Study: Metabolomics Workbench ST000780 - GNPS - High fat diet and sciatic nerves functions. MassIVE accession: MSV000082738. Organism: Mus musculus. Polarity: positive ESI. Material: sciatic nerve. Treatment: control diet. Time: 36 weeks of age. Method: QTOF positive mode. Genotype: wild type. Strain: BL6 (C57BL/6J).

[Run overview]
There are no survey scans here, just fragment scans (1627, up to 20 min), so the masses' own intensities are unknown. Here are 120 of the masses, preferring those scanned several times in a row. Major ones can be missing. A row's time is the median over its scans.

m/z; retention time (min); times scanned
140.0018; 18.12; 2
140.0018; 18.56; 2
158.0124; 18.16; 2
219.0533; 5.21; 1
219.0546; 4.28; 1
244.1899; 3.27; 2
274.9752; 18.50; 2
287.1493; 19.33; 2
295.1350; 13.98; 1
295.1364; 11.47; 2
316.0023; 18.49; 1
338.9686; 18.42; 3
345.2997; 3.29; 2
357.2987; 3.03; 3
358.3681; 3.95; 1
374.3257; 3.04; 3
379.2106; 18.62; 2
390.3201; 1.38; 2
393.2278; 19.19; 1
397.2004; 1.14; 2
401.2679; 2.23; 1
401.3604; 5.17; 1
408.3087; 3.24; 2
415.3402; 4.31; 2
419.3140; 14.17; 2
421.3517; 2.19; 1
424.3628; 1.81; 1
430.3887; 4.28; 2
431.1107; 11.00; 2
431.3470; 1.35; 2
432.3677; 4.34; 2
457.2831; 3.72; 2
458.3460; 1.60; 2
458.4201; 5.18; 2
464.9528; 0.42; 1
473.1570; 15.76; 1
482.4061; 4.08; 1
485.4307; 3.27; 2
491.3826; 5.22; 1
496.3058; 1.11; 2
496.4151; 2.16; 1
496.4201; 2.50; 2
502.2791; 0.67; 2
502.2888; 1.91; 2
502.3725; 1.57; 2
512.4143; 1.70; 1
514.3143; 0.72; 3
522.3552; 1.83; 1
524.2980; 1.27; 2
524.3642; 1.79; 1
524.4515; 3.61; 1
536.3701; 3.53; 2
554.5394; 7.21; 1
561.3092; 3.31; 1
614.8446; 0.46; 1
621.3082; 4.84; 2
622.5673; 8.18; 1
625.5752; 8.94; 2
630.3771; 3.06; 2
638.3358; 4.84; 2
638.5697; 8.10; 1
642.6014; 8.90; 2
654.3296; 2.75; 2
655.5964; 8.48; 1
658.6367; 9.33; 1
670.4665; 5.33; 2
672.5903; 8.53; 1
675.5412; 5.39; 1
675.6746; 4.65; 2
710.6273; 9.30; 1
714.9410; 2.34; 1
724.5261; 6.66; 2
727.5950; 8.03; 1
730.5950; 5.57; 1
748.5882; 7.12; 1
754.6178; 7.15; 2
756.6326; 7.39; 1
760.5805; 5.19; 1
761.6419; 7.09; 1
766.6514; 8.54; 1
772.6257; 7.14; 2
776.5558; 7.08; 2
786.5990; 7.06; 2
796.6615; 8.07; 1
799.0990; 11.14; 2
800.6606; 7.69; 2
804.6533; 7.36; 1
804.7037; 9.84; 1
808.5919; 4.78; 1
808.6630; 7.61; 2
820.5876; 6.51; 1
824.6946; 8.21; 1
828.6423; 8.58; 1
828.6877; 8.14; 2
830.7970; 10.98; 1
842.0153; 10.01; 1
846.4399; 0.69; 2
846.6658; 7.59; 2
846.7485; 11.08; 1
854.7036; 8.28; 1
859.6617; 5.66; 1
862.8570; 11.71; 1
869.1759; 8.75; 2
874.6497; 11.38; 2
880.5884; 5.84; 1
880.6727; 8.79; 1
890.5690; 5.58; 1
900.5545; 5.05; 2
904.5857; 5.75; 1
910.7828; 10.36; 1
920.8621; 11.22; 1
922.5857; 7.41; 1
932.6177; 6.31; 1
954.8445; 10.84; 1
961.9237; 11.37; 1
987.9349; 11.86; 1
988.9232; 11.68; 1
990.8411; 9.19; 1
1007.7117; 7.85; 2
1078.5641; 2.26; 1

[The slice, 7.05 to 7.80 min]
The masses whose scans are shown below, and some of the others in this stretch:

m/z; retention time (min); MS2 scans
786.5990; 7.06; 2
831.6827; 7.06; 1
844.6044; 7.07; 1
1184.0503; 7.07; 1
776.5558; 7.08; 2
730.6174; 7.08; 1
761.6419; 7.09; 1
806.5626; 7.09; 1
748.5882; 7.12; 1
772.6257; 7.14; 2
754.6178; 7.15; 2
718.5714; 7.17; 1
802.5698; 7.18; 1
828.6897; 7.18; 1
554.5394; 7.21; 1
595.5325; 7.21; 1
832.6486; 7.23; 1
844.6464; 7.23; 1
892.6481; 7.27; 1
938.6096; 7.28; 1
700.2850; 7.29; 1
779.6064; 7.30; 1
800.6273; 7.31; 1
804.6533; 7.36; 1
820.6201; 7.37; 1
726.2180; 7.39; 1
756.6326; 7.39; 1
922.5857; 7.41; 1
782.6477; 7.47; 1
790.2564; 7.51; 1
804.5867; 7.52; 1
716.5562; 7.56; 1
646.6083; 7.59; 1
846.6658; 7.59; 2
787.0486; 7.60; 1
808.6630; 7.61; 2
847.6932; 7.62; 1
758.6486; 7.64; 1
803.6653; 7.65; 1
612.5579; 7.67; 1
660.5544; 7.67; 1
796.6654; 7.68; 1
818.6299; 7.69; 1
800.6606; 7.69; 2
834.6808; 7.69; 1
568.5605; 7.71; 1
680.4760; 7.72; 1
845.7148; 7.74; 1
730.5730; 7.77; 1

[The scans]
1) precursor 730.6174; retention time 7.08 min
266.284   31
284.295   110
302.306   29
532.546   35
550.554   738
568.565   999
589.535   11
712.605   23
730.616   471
Probably HexCer 36:0;O2, C42H83NO8, as [M+H]+. Confidence 0.81.
Peaks:
730.616 C42H84NO8+ precursor
568.565 C36H74NO3+ (C6H10O5 lost)
550.554 C36H72NO2+ (C6H12O6 lost)
284.295 C18H38NO+

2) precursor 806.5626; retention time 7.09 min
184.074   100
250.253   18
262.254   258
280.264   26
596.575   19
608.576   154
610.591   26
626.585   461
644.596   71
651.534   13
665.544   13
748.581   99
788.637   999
Best ion formula, uncertain: C44H82NNaO8P+. This spectrum alone may not be enough to confirm it.

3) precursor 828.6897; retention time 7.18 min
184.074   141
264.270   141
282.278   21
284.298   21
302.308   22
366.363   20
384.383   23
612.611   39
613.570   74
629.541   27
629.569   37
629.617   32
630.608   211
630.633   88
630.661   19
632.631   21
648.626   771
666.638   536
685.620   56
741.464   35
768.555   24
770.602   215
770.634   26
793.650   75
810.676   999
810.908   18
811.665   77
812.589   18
Ion formula C48H94NO9+; adduct and structure open. Confidence 0.98.
Peaks:
811.665 C48H91O9+ (NH3 lost)
666.638 C42H84NO4+ (C6H10O5 lost)
648.626 C42H82NO3+ (C6H12O6 lost)
630.608 C38H80NO5+ (C10H14O4 lost)
264.270 C18H34N+

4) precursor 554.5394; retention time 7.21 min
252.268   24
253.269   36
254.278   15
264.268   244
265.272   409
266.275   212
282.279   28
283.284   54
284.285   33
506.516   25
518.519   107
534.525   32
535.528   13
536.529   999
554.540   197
Best ion formula, uncertain: C35H70NO3+. The selected precursor is its M+2 isotope peak.

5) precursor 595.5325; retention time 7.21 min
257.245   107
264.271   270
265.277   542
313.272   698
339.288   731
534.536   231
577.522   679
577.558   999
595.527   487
Ion formula C37H71O5+; adduct and structure open. Confidence 1.00. Likely class: Glycerolipids.
Peaks:
595.527 C37H71O5+ precursor
577.522 C37H69O4+ (H2O lost)
339.288 C21H39O3+
313.272 C19H37O3+

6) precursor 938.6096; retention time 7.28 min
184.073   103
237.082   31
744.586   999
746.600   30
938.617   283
Best ion formula, uncertain: C49H90NNaO12P+. This ion alone may not settle the call. Confidence 0.62.

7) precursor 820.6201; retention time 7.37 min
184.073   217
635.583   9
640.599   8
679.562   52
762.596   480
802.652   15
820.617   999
Probably PC O-40:6, C48H86NO7P, as [M+H]+. Confidence 0.83.
Peaks:
820.617 C48H87NO7P+ precursor
762.596 C46H83O6P+•
184.073 C5H15NO4P+

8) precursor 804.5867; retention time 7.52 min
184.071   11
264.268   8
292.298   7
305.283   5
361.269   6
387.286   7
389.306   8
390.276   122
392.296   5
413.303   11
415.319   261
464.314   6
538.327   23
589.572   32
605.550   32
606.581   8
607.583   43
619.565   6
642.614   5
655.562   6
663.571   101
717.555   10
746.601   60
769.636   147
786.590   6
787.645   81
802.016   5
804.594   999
Ion C47H83NO7P+, likely [M+H]+ of C47H82NO7P; structure open. Confidence 0.90. Likely class: Glycerophospholipids.
Peaks:
804.594 C47H83NO7P+ precursor
607.583 C43H75O+ (C4H8NO6P lost)
605.550 C39H73O4+ (C8H10NO3P lost)
538.327 C29H49NO6P+
415.319 C27H43O3+
390.276 C20H41NO4P+

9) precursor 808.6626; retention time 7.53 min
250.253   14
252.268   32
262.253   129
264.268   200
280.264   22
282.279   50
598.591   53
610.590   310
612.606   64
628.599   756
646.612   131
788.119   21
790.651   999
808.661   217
Ion formula C48H90NO8+; adduct and structure open. Confidence 1.00. Likely class: Sphingolipids.
Peaks:
808.661 C48H90NO8+ precursor
646.612 C42H80NO3+ (C6H10O5 lost)
282.279 C18H36NO+
264.268 C18H34N+
262.253 C18H32N+

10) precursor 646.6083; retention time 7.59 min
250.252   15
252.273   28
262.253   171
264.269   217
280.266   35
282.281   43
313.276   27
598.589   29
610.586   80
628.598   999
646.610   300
Ion formula C42H80NO3+; adduct and structure open. A better scan would help confirm this.

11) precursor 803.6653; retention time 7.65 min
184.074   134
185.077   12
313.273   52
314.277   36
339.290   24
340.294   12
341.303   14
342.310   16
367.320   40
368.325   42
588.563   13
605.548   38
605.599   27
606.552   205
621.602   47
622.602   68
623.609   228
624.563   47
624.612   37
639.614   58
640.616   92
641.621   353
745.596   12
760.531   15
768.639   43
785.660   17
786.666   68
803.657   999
Precursor loses C6H10O5 to 641.621, C6H12O6 to 623.609.

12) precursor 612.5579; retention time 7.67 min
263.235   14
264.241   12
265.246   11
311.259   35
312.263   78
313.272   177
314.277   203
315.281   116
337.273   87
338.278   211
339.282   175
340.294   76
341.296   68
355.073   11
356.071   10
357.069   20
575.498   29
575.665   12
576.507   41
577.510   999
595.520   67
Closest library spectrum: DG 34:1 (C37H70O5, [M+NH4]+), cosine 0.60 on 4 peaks; too weak to name it.

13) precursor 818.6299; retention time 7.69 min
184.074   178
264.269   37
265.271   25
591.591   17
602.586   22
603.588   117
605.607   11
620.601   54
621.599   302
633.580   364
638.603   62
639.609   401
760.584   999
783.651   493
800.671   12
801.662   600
Best ion formula, uncertain: C47H90NNaO6P+. This ion alone may not settle the call.

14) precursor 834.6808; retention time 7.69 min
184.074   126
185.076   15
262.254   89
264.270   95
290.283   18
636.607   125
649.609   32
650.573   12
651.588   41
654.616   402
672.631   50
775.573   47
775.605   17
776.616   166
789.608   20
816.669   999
Tentatively the lipid HexCer 44:4;O2 (C50H91NO8, [M+H]+). Confidence 0.51.
Peaks:
816.669 C50H90NO7+ (H2O lost)
776.616 C47H84O8+•
672.631 C44H82NO3+ (C6H10O5 lost)
636.607 C44H78NO+ (C6H14O7 lost)
264.270 C18H34N+
262.254 C18H32N+

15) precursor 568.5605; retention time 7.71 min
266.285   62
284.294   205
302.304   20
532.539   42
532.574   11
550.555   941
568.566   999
Probably Cer 36:0;O2, C36H73NO3, as [M+H]+. Confidence 0.78.
Peaks:
568.566 C36H74NO3+ precursor
550.555 C36H72NO2+ (H2O lost)
284.294 C18H38NO+
266.285 C18H36N+

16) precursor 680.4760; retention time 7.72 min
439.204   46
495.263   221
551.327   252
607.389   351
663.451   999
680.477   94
Likely Tris(2,4-di-tert-butylphenyl)phosphate, CC(C)(C)c1ccc(OP(=O)(Oc2ccc(C(C)(C)C)cc2C(C)(C)C)Oc2ccc(C(C)(C)C)cc2C(C)(C)C)c(C(C)(C)C)c1 (C42H63O4P, [M+NH4]+). Confidence 0.73. Likely class: Organic phosphoric acids and derivatives.
Ranked candidates for C42H63O4P [M+NH4]+:
Tris(2,4-di-tert-butylphenyl)phosphate, CC(C)(C)c1ccc(OP(=O)(Oc2ccc(C(C)(C)C)cc2C(C)(C)C)Oc2ccc(C(C)(C)C)cc2C(C)(C)C)c(C(C)(C)C)c1, p=0.73
tris(3,5-ditert-butylphenyl) phosphate, CC(C)(C)c1cc(OP(=O)(Oc2cc(C(C)(C)C)cc(C(C)(C)C)c2)Oc2cc(C(C)(C)C)cc(C(C)(C)C)c2)cc(C(C)(C)C)c1, p=0.04
none of these, p=0.23
Peaks:
680.477 C42H67NO4P+ precursor
663.451 C42H64O4P+ (NH3 lost)
607.389 C38H56O4P+ (C4H11N lost)
551.327 C34H48O4P+ (C8H19N lost)
439.204 C26H32O4P+

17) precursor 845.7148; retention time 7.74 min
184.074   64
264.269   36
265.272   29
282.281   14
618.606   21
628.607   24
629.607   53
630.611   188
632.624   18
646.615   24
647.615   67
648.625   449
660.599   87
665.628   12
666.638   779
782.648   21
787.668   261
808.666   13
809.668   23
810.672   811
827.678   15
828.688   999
Probably HexCer 42:1;O3, C48H93NO9, as [M+NH4]+. A better scan would help confirm this. Confidence 0.78.
Peaks:
828.688 C48H94NO9+ (NH3 lost)
787.668 C46H91O9+ (C2H6N2 lost)
666.638 C42H84NO4+ (C6H13NO5 lost)
648.625 C46H80O+•
629.607 C39H81O5+

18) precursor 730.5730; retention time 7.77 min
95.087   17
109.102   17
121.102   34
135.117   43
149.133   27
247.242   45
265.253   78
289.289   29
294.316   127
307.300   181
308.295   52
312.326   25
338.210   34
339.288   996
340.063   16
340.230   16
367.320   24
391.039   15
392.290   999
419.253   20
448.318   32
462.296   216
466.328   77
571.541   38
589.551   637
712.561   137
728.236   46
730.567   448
Ion formula C41H81NO7P+; adduct and structure open. Confidence 1.00. Likely class: Glycerophospholipids.
Peaks:
712.561 C41H79NO6P+ (H2O lost)
466.328 C23H49NO6P+
462.296 C23H45NO6P+
339.288 C21H39O3+
308.295 C20H38NO+
307.300 C21H39O+
294.316 C20H40N+
265.253 C18H33O+
247.242 C18H31+
135.117 C10H15+

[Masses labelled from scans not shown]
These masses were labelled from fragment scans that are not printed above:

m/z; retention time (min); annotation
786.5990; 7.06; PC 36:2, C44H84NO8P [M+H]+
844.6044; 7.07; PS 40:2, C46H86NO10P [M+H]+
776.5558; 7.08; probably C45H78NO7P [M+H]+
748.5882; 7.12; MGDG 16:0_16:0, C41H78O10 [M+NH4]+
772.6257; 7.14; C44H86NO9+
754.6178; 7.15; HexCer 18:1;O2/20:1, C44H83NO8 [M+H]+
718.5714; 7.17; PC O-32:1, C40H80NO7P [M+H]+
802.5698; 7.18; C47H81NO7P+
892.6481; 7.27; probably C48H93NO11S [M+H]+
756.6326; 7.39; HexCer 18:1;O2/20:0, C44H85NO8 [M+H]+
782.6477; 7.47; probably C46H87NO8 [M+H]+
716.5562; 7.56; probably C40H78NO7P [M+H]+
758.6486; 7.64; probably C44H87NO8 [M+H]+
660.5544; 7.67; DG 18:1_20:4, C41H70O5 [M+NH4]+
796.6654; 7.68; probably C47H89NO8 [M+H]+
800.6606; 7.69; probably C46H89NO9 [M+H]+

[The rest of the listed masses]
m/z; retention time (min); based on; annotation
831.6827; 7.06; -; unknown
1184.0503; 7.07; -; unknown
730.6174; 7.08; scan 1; likely HexCer 36:0;O2, C42H83NO8 [M+H]+
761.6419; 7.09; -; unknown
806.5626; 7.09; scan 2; tentatively C44H82NNaO8P+
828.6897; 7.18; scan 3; C48H94NO9+
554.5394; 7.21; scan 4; perhaps an isotope peak of C35H70NO3+
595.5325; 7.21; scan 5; C37H71O5+
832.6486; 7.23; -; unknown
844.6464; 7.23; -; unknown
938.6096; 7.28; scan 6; tentatively C49H90NNaO12P+
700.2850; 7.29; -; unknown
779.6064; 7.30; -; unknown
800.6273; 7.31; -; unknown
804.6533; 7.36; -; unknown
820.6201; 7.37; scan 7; likely PC O-40:6, C48H86NO7P [M+H]+
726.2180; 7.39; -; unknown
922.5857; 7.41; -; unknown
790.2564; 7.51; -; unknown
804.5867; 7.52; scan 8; probably C47H82NO7P [M+H]+
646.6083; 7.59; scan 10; probably C42H80NO3+
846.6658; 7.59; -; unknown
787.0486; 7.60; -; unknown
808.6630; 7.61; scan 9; C48H90NO8+
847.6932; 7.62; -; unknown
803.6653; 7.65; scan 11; unknown
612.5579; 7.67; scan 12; unknown
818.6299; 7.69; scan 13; tentatively C47H90NNaO6P+
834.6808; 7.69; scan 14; tentatively HexCer 44:4;O2, C50H91NO8 [M+H]+
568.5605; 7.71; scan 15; likely Cer 36:0;O2, C36H73NO3 [M+H]+
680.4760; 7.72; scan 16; likely Tris(2,4-di-tert-butylphenyl)phosphate, C42H63O4P [M+NH4]+, usually a lab contaminant
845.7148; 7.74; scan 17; likely HexCer 42:1;O3, C48H93NO9 [M+NH4]+
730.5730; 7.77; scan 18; C41H81NO7P+